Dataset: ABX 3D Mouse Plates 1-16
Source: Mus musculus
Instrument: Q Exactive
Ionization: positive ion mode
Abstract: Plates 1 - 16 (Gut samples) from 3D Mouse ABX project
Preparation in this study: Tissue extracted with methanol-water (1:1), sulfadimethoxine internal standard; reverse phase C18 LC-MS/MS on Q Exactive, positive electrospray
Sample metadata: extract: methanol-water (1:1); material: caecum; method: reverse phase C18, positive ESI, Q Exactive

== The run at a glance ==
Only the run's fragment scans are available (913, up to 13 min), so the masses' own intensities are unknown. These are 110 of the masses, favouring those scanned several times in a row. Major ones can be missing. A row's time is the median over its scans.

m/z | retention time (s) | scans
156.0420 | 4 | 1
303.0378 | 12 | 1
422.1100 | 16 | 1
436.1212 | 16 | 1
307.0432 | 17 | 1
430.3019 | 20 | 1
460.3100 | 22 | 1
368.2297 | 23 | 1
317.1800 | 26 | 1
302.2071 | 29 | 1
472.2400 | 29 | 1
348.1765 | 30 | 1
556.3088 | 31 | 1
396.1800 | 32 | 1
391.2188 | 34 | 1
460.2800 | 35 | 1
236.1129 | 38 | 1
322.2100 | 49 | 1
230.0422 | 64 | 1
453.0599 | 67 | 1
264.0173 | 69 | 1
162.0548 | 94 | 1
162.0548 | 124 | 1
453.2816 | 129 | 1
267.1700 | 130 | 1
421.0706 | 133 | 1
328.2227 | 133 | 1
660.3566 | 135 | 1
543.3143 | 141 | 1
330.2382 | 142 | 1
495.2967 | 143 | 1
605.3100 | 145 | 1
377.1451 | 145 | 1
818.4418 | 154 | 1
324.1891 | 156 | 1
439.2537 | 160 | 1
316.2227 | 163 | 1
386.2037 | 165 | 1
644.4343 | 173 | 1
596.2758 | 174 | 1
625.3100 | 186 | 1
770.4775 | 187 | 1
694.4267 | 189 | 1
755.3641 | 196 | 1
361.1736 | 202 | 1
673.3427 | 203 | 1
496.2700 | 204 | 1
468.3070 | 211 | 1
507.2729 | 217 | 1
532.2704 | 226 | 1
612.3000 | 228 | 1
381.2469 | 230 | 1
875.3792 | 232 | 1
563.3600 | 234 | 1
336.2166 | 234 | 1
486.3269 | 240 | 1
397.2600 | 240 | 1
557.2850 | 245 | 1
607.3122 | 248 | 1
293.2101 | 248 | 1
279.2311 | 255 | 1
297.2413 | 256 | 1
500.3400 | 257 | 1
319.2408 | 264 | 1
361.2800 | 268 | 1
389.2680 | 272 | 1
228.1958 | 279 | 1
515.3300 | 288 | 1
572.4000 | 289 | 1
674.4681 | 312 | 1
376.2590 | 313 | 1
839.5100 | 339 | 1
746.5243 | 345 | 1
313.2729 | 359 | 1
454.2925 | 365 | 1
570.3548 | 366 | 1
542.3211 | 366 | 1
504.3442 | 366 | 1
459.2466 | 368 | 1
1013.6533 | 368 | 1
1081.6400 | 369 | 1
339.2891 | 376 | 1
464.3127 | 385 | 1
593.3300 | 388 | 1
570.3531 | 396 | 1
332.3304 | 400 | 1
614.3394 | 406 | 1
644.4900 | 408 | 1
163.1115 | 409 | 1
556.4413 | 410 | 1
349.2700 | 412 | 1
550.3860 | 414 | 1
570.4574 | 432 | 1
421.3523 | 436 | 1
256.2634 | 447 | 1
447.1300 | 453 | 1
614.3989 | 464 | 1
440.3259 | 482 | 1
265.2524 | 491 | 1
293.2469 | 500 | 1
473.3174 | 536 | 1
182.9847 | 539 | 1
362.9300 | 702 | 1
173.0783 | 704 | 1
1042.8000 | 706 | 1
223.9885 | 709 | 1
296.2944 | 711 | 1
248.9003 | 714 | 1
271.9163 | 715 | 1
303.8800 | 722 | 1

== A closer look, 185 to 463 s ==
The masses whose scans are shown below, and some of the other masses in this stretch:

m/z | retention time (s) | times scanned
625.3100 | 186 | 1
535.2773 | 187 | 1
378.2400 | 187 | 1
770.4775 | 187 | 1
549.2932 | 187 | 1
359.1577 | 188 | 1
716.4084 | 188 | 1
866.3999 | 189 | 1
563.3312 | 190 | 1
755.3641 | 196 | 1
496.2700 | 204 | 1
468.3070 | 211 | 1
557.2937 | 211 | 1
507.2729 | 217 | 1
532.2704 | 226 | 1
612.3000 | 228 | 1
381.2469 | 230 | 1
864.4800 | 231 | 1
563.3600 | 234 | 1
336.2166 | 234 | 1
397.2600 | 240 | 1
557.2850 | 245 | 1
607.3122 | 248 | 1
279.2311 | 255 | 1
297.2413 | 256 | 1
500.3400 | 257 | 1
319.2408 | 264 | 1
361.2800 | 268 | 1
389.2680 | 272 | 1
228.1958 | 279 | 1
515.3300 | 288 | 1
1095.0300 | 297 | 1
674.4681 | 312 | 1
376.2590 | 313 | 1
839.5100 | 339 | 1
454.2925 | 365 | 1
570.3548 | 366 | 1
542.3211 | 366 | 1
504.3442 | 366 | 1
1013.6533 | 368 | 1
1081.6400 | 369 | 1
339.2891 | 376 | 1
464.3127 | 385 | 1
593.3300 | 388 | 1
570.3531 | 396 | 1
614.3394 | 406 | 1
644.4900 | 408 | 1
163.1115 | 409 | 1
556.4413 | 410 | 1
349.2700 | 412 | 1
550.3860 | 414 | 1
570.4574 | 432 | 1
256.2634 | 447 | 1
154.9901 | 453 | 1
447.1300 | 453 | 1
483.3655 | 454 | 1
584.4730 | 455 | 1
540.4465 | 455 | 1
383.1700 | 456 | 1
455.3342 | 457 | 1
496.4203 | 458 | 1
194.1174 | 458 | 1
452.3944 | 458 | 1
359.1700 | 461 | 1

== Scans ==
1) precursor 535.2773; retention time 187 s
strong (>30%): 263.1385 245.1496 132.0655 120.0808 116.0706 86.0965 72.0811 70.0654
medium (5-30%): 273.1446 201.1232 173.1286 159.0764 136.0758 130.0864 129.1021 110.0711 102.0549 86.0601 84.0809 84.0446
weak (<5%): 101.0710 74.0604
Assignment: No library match. Tentative formulas, best first: C24H44N2O9P+ 0.20. By mass alone: 132.0655 C5H10NO3+, 120.0808 C8H10N+, 116.0706 C5H10NO2+, 86.0965 C5H12N+, 70.0654 C4H8N+. Possible markers: 120.0808 (phenylalanine immonium), 86.0965 (leucine or isoleucine immonium), 70.0654 (proline immonium).

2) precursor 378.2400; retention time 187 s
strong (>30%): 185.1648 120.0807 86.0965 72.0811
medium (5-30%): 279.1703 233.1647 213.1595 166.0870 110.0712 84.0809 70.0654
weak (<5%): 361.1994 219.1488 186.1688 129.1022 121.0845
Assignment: Ion C20H32N3O4+, likely [M+H]+ of C20H31N3O4; structure open.
Possible structures for C20H31N3O4 [M+H]+ (probability): Val-Leu-Phe, CC(C)CC(NC(=O)C(N)C(C)C)C(=O)NC(Cc1ccccc1)C(=O)O 19% | Val-Ile-Phe, CCC(C)C(NC(=O)C(N)C(C)C)C(=O)NC(Cc1ccccc1)C(=O)O 8% | not listed 73%

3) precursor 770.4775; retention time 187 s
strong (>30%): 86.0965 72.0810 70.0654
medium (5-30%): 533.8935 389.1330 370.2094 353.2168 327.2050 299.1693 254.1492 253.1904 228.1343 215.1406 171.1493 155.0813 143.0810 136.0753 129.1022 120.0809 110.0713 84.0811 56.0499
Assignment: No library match. Formula: undetermined. By mass alone: 129.1022 C6H13N2O+, 120.0809 C8H10N+, 86.0965 C5H12N+, 72.0810 C4H10N+, 70.0654 C4H8N+. Possible markers: 120.0809 (phenylalanine immonium), 86.0965 (leucine or isoleucine immonium), 70.0654 (proline immonium).

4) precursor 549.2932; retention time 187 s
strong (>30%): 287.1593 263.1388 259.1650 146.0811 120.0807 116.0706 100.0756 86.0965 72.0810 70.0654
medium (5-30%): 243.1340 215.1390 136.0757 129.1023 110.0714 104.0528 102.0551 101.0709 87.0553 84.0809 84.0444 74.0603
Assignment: Ion C27H41N4O8+, likely [M+H]+ of C27H40N4O8; structure open.

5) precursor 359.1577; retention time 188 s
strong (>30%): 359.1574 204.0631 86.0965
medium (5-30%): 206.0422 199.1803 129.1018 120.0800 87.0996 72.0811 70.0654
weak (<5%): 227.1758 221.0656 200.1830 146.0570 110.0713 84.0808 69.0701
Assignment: Ion C17H24N2NaO5+, likely [M+Na]+ of C17H24N2O5; structure open.

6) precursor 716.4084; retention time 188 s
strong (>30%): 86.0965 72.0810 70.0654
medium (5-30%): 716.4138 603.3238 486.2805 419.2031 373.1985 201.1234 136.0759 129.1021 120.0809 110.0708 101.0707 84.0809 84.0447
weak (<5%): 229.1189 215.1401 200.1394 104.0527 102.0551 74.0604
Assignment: Ion C32H55N9NaO8+, likely [M+Na]+ of C32H55N9O8; structure open. Another ion of the same compound would help confirm this.

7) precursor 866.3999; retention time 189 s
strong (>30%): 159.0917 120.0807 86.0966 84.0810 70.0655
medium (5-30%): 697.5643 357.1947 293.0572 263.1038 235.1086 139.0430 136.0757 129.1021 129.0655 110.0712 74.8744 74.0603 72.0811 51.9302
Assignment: Ion C41H56N9O12+, likely [M+H]+ of C41H55N9O12; structure open. Class: Polypeptides.
Possible structures for C41H55N9O12 [M+H]+ (probability): CC(=O)NC(C)C(=O)NC(Cc1ccccc1)C(=O)NC(CC(=O)O)C(=O)NCC(=O)NC(C(=O)NC(Cc1c[nH]c2ccccc12)C(=O)NC(CCCCN)C(=O)O)C(C)O (in silico) 12% | not listed 88%

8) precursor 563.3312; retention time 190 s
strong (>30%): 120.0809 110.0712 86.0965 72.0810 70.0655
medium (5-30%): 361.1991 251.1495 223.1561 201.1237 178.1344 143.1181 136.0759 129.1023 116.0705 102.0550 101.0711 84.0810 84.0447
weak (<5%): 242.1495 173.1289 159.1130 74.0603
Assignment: Tentative composition C26H43N8O6+. Another ion of the same compound would help confirm this.

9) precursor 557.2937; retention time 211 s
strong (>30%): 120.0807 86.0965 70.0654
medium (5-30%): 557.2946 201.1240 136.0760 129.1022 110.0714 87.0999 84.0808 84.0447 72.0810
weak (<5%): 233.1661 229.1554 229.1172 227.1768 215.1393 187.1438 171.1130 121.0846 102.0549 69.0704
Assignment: The ion is C27H42N4NaO7+. Another ion of the same compound would help confirm this.

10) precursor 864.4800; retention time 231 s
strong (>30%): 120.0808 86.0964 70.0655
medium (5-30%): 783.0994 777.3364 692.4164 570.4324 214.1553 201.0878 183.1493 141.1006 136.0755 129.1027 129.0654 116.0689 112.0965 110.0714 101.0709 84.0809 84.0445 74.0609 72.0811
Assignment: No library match. Formula: undetermined. By mass alone: 120.0808 C8H10N+, 86.0964 C5H12N+, 84.0809 C5H10N+, 72.0811 C4H10N+, 70.0655 C4H8N+. Possible markers: 120.0808 (phenylalanine immonium), 86.0964 (leucine or isoleucine immonium), 84.0809 (lysine or pipecolate immonium).

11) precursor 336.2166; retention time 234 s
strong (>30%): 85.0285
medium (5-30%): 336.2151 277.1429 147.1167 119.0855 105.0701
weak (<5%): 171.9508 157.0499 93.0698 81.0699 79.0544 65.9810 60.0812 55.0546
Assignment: The ion is C19H30NO4+. Class: Fatty Acyls.

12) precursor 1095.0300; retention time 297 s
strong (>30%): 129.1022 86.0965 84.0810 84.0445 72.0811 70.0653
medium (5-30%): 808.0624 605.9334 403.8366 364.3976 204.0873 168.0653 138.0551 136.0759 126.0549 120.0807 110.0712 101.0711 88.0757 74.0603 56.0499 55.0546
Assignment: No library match. Formula: undetermined. By mass alone: 86.0965 C5H12N+, 84.0810 C5H10N+, 84.0445 C4H6NO+, 72.0811 C4H10N+, 70.0653 C4H8N+. Possible markers: 86.0965 (leucine or isoleucine immonium), 84.0810 (lysine or pipecolate immonium), 84.0445 (glutamate or glutamine fragment).

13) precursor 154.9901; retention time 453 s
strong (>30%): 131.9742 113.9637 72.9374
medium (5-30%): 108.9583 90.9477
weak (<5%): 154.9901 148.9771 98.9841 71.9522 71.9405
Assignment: Likely inorganic or metal-containing ion.

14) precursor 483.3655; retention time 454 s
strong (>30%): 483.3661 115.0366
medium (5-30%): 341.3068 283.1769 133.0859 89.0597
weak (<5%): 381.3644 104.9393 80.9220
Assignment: Ion C26H52NaO6+, likely [M+Na]+ of C26H52O6; structure open. This scan alone may not settle the call.

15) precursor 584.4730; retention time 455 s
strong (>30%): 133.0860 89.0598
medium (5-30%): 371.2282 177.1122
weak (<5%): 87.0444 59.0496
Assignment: [M+NH4]+ of C30H62O9; a weak lead is CCCCCCCCCCCCCCOCCOCCOCCOCCOCCOCCOCCOCCO or something close to it.

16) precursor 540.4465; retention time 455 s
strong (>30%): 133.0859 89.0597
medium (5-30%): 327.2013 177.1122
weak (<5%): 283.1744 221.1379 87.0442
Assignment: [M+NH4]+ of C28H58O8; a weak lead is CCCCCCCCCCCCCCOCCOCCOCCOCCOCCOCCOCCO or something close to it. Class: Organooxygen compounds.

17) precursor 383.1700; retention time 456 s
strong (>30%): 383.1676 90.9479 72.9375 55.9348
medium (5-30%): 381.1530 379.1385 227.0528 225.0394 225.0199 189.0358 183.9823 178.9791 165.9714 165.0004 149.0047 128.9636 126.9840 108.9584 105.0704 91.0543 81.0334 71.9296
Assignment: Probably not a sample metabolite as such: iron adduct ion, FeC13H33N3O6+.

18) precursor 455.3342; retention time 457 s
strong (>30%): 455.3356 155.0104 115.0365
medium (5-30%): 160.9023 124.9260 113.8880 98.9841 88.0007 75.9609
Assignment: Ion C24H48NaO6+, likely [M+Na]+ of C24H48O6; structure open.

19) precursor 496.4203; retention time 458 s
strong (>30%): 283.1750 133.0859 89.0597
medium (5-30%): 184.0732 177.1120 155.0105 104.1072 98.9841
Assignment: Ion C26H58NO7+, likely [M+NH4]+ of C26H54O7; structure open.

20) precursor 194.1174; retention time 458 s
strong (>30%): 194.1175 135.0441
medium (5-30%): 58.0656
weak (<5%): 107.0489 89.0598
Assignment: [M]+ of C11H16NO2; best candidate, uncertain: (4-carboxyphenyl)methyl-trimethylazanium, C[N+](C)(C)Cc1ccc(C(=O)O)cc1.
Possible structures for C11H16NO2 [M]+ (probability): (4-carboxyphenyl)methyl-trimethylazanium, C[N+](C)(C)Cc1ccc(C(=O)O)cc1 58% | (3-carboxyphenyl)methyl-trimethylazanium, C[N+](C)(C)Cc1cccc(C(=O)O)c1 6% | not listed 36%

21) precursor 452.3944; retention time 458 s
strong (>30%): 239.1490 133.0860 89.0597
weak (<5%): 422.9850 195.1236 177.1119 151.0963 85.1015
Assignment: Likely CCCCCCCCCCCCCCOCCOCCOCCOCCOCCO or a close isomer (C24H50O6, [M+NH4]+). Class: Organooxygen compounds.

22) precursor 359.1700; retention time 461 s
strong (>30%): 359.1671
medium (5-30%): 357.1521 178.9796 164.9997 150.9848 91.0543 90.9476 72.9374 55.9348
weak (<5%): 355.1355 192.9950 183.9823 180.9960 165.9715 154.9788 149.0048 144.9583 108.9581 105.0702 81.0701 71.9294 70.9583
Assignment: Probably not a sample metabolite as such: iron adduct ion, FeC17H35O2S+.

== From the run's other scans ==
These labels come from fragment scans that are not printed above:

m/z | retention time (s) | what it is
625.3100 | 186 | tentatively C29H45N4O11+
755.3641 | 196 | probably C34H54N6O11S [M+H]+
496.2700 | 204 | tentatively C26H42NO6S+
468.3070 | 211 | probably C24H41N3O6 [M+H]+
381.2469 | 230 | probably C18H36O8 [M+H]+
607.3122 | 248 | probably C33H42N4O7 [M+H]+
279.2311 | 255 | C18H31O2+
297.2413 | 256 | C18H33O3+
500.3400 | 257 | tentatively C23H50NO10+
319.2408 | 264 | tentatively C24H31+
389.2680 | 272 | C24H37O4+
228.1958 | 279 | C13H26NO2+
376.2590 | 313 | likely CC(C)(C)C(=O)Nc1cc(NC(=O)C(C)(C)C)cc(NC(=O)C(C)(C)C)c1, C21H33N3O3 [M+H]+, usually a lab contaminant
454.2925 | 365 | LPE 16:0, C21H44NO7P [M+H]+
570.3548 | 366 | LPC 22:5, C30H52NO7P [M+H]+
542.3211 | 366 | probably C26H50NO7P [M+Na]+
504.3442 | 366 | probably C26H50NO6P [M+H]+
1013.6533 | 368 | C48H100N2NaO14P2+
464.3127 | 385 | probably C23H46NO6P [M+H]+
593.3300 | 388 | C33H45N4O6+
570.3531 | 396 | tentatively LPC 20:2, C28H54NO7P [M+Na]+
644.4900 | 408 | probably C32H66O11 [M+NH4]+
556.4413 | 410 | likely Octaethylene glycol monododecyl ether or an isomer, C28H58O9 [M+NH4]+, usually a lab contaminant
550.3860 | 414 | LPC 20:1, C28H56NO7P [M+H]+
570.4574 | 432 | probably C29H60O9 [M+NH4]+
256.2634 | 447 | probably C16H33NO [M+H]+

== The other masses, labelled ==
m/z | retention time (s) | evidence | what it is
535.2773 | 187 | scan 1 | unlabelled
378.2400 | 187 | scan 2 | probably C20H31N3O4 [M+H]+
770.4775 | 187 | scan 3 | unlabelled
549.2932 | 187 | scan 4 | probably C27H40N4O8 [M+H]+
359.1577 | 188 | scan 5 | probably C17H24N2O5 [M+Na]+
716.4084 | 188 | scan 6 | probably C32H55N9O8 [M+Na]+
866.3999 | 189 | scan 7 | probably C41H55N9O12 [M+H]+
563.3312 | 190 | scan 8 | tentatively C26H43N8O6+
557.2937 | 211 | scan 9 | probably C27H42N4NaO7+
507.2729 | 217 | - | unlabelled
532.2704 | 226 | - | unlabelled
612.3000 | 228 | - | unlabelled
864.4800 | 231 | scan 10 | unlabelled
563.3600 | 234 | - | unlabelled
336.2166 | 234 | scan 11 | C19H30NO4+
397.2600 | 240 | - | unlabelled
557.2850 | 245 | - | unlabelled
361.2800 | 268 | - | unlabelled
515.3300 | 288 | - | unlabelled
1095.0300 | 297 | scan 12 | unlabelled
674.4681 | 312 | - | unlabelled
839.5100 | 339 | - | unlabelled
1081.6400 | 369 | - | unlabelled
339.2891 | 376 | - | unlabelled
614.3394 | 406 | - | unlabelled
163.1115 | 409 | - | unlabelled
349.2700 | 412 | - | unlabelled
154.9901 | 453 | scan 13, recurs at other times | probably an inorganic or metal-containing ion (perhaps background, or a peak's tail)
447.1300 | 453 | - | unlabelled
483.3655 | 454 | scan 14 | probably C26H52O6 [M+Na]+
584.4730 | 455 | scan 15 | tentatively CCCCCCCCCCCCCCOCCOCCOCCOCCOCCOCCOCCOCCO or an isomer, C30H62O9 [M+NH4]+, usually a lab contaminant
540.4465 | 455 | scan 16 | tentatively CCCCCCCCCCCCCCOCCOCCOCCOCCOCCOCCOCCO or an isomer, C28H58O8 [M+NH4]+, usually a lab contaminant
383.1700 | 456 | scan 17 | probably an iron adduct ion
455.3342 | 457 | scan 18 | probably C24H48O6 [M+Na]+
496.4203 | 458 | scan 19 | probably C26H54O7 [M+NH4]+
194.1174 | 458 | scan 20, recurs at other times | tentatively (4-carboxyphenyl)methyl-trimethylazanium, C11H16NO2 [M]+, usually a lab contaminant (perhaps background, or a peak's tail)
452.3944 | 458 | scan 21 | likely CCCCCCCCCCCCCCOCCOCCOCCOCCOCCO or an isomer, C24H50O6 [M+NH4]+, usually a lab contaminant
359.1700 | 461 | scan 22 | probably an iron adduct ion